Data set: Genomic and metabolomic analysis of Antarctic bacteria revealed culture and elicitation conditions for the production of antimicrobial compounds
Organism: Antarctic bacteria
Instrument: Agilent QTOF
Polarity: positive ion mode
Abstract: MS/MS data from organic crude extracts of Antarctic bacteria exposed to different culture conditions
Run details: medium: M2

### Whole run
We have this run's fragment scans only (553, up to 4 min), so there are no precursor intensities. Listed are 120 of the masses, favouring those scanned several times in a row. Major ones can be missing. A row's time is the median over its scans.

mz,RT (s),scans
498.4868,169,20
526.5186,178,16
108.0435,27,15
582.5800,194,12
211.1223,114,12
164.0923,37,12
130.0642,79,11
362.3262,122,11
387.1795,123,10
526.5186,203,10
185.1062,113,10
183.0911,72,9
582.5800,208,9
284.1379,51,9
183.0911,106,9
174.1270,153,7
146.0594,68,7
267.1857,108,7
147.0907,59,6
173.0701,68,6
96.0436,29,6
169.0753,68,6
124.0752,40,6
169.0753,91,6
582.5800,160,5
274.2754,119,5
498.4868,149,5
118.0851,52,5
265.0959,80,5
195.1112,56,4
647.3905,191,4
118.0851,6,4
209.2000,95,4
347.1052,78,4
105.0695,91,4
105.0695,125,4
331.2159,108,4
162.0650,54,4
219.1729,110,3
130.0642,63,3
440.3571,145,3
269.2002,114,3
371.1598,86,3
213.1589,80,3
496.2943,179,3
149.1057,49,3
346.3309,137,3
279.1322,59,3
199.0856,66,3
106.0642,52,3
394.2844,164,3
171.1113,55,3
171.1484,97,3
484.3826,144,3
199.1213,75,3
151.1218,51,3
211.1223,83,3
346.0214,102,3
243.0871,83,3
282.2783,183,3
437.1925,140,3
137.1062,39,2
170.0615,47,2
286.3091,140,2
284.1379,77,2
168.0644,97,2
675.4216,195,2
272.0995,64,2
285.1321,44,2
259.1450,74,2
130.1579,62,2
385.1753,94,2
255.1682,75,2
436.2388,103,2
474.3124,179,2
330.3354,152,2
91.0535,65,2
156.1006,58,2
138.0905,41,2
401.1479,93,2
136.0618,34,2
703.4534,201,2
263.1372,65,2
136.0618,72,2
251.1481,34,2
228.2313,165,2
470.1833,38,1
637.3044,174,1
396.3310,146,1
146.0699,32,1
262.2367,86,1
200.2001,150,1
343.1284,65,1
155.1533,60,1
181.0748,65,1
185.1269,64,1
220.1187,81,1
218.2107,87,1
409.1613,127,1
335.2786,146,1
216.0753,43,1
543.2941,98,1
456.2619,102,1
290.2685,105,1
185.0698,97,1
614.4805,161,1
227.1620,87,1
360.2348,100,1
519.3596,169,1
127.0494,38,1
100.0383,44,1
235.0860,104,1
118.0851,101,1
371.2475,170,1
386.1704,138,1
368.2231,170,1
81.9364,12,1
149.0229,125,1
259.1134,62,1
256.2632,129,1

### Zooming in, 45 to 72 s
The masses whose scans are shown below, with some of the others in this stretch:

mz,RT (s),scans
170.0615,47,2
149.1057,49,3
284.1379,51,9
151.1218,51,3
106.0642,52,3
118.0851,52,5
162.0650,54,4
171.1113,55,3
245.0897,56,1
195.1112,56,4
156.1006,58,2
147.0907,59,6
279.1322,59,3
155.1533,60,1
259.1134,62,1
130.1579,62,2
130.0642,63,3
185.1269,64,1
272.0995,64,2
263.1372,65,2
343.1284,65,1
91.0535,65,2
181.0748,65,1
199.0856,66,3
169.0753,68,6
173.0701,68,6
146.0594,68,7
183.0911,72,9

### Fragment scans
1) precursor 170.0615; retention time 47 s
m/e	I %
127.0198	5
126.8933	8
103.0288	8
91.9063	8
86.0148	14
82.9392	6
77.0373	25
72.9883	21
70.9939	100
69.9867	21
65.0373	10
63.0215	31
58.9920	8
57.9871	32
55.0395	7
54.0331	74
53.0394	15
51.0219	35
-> Ion C8H12NOS+, likely [M+H]+ of C8H11NOS; structure open. Confidence 0.72.

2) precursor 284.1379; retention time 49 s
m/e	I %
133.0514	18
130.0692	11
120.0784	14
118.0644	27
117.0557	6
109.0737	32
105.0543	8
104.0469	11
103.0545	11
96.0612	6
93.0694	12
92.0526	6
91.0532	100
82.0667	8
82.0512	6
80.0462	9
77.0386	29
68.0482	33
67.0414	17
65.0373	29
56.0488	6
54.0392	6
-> Ion C16H18N3O2+, likely [M+H]+ of C16H17N3O2; structure open. Confidence 0.78.

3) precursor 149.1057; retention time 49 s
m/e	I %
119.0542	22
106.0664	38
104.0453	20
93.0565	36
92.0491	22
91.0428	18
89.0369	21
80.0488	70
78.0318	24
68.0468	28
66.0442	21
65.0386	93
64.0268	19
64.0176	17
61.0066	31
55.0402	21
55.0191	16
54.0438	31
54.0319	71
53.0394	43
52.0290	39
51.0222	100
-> Assigned product ions: 65.0386 C5H5+, 51.0222 C4H3+. Ion formula probably C9H13N2+. Confidence 0.57.

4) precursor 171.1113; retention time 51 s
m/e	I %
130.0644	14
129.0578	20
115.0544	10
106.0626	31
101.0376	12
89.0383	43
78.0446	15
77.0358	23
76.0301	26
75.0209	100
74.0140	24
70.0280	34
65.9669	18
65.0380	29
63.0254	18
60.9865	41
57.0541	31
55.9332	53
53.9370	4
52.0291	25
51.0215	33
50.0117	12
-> Ion formula probably C8H15N2O2+. This scan alone may not settle the call. Some main peaks are unassigned, so the spectrum may be mixed.

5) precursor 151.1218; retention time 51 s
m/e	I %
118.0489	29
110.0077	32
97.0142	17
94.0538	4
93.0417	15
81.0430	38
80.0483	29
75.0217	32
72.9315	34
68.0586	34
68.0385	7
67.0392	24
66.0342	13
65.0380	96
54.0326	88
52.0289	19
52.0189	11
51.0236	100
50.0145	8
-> Ion C9H15N2+, likely [M+H]+ of C9H14N2; structure open. Confidence 0.70.
Chance of each structure for C9H14N2 [M+H]+: 6-propan-2-yl-5,6-dihydro-4H-pyrrolo[1,2-b]pyrazole, CC(C)C1CCc2ccnn21 (0.16); 6,7-dimethyl-4,5,6,7-tetrahydropyrazolo[1,5-a]pyridine, CC1CCc2ccnn2C1C (0.06); 2-(methyliminomethyl)hepta-2,4,6-trien-1-amine, C=CC=CC=C(C=NC)CN (0.04); not listed (0.74)

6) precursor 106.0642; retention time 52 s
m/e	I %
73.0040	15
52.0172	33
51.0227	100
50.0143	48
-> Ion formula probably C7H8N+. Confidence 0.85.

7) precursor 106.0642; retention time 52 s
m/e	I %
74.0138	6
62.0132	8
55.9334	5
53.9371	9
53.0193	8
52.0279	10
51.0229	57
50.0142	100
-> Ion formula probably C7H8N+. Confidence 0.85.

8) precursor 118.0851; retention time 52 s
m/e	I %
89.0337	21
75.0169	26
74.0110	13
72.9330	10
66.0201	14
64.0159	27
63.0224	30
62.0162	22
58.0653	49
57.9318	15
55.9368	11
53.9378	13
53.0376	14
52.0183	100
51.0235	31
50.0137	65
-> Assigned ions: 58.0653 C3H8N+, 53.0376 C4H5+, 52.0183 C3H2N+, 51.0235 C4H3+. Composition C5H12NO2+; not identified further. Confidence 1.00.

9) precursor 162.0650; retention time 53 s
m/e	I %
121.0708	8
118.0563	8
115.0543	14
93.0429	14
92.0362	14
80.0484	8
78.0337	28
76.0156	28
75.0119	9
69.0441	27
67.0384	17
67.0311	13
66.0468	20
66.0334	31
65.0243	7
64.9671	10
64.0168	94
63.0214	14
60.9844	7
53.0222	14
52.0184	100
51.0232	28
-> Ion C8H8N3O+, likely [M+H]+ of C8H7N3O; structure open. Confidence 0.92.

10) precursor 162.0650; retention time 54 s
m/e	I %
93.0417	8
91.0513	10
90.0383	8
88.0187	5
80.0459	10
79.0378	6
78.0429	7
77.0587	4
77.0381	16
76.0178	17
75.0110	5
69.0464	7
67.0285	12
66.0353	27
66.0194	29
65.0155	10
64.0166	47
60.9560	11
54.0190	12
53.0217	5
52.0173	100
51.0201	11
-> Fragment formulas: 64.0166 C4H2N+, 52.0173 C3H2N+. Ion formula probably C8H8N3O+. Confidence 0.58.

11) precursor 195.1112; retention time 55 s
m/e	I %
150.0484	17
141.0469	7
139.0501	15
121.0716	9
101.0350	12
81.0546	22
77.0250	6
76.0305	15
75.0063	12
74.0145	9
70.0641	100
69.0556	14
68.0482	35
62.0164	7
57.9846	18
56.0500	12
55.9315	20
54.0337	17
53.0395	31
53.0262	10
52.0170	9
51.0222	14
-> Tentatively O=C1C2CCCN2C(=O)C2CCCN12 or a related isomer (C10H14N2O2, [M+H]+). This scan alone may not settle the call. Confidence 0.57.

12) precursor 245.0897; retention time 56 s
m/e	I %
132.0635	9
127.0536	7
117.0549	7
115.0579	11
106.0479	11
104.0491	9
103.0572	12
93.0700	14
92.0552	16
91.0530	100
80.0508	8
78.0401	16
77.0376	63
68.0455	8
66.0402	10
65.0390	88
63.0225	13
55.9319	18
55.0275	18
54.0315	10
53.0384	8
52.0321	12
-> Formula candidates: C13H13N2O3+ 0.26. Low-mass fragments fit 106.0479 C3H8NO3+, 93.0700 C7H9+, 80.0508 C5H6N+, 65.0390 C5H5+, 55.0275 C2H3N2+.

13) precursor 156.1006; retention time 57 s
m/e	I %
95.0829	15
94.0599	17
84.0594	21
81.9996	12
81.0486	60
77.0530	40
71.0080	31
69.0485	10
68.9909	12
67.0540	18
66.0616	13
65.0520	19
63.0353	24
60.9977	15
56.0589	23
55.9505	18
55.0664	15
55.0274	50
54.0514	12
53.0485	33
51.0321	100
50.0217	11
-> Ion formula probably C8H14NO2+. This scan alone may not settle the call. Some main peaks are unassigned, so the spectrum may be mixed.

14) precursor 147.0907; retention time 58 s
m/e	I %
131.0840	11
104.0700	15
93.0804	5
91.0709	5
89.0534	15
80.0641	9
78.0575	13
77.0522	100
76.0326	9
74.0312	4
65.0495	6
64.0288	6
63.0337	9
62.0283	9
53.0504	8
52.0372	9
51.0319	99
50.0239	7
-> Ion formula probably C9H11N2+. This scan alone may not settle the call. Some main peaks are unassigned, so the spectrum may be mixed.

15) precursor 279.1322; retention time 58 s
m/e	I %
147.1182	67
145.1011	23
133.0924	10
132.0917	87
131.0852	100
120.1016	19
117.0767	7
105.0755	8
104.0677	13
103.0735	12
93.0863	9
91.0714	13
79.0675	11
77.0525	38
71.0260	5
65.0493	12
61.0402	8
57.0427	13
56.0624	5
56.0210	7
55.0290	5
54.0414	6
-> [M+H]+ of C14H18N2O4, probably alpha-ribazole, Cc1cc2ncn(C3OC(CO)C(O)C3O)c2cc1C. This scan alone may not settle the call. Confidence 0.72.
Chance of each structure for C14H18N2O4 [M+H]+: alpha-ribazole, Cc1cc2ncn(C3OC(CO)C(O)C3O)c2cc1C (0.72); 2-(5,6-dimethylbenzimidazol-1-yl)oxane-3,4,5-triol, Cc1cc2ncn(C3OCC(O)C(O)C3O)c2cc1C (0.04); not listed (0.24)

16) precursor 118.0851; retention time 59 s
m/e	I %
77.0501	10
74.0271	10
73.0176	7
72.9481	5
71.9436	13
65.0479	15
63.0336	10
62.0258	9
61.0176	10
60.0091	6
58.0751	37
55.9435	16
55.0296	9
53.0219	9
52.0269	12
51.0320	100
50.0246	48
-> Composition C5H12NO2+; not identified further.

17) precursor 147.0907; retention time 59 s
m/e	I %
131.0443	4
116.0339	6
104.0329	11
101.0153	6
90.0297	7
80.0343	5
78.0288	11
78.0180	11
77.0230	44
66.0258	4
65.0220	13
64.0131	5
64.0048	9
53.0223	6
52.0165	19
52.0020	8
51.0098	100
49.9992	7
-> Composition C9H11N2+; not identified further. Another ion of the same compound would help confirm this. Confidence 0.95.

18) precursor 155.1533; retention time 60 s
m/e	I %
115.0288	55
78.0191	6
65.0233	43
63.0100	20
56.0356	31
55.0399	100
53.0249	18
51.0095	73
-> Ion formula probably C9H19N2+. This scan alone may not settle the call.

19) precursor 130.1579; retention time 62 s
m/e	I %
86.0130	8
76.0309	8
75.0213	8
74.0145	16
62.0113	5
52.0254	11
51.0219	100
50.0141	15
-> Composition C8H20N+; not identified further. This scan alone may not settle the call.

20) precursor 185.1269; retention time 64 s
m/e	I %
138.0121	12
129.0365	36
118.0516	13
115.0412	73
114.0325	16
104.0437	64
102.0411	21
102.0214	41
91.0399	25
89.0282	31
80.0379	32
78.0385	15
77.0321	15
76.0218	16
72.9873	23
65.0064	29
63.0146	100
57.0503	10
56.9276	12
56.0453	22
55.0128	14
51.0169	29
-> Ion formula probably C9H17N2O2+. This scan alone may not settle the call. Some main peaks are unassigned, so the spectrum may be mixed.

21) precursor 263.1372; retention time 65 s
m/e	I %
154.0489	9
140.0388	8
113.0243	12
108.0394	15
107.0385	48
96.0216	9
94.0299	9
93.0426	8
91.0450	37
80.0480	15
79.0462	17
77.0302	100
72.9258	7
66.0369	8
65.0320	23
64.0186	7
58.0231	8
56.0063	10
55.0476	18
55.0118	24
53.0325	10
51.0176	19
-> Composition C14H19N2O3+; not identified further. This scan alone may not settle the call. Some main peaks are unassigned, so the spectrum may be mixed.

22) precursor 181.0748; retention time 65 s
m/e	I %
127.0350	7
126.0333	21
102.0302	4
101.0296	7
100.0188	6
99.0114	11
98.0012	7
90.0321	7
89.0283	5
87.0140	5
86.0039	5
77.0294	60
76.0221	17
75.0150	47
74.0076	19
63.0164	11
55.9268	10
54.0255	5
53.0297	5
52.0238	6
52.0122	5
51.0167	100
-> Composition C12H9N2+; not identified further. This scan alone may not settle the call. Some main peaks are unassigned, so the spectrum may be mixed.

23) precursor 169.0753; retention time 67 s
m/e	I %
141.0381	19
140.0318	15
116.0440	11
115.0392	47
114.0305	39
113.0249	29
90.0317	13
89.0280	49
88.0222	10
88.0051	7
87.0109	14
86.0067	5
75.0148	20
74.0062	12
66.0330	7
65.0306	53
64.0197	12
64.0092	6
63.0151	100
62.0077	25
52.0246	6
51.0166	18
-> Composition C11H9N2+; not identified further. This scan alone may not settle the call. Some main peaks are unassigned, so the spectrum may be mixed.

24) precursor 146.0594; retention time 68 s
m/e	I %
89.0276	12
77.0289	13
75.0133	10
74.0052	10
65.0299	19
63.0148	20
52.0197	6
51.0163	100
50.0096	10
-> Composition C9H8NO+; not identified further. Some main peaks are unassigned, so the spectrum may be mixed.

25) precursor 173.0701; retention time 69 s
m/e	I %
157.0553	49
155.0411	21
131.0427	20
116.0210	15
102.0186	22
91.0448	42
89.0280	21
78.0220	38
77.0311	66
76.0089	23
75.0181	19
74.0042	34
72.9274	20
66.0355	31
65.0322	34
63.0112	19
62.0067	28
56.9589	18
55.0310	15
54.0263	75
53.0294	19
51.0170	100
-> Composition C10H9N2O+; not identified further. This scan alone may not settle the call. Some main peaks are unassigned, so the spectrum may be mixed.

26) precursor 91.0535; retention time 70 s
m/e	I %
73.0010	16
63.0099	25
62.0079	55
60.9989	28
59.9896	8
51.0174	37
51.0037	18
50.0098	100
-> Ion formula probably C7H7+. This scan alone may not settle the call. Some main peaks are unassigned, so the spectrum may be mixed.

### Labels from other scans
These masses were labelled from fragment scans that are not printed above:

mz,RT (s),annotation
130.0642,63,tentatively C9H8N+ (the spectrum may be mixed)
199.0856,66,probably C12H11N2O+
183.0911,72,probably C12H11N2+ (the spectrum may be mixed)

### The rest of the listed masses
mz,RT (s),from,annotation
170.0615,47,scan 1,probably C8H11NOS [M+H]+
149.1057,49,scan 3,tentatively C9H13N2+
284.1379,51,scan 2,probably C16H17N3O2 [M+H]+
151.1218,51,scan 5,probably C9H14N2 [M+H]+
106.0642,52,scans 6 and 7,tentatively C7H8N+
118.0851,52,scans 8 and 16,C5H12NO2+
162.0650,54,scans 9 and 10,probably C8H7N3O [M+H]+
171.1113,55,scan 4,tentatively C8H15N2O2+ (the spectrum may be mixed)
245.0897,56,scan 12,no label
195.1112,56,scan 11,"tentatively O=C1C2CCCN2C(=O)C2CCCN12 or an isomer, C10H14N2O2 [M+H]+"
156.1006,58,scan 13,tentatively C8H14NO2+ (the spectrum may be mixed)
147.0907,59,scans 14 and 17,tentatively C9H11N2+ (the spectrum may be mixed)
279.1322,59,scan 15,"likely alpha-ribazole, C14H18N2O4 [M+H]+"
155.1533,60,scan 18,tentatively C9H19N2+
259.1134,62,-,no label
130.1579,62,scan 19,probably C8H20N+
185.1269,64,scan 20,tentatively C9H17N2O2+ (the spectrum may be mixed)
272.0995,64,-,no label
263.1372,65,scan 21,probably C14H19N2O3+ (the spectrum may be mixed)
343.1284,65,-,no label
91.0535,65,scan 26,tentatively C7H7+ (the spectrum may be mixed)
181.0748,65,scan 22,probably C12H9N2+ (the spectrum may be mixed)
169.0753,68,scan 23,probably C11H9N2+ (the spectrum may be mixed)
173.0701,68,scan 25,probably C10H9N2O+ (the spectrum may be mixed)
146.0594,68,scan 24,probably C9H8NO+ (the spectrum may be mixed)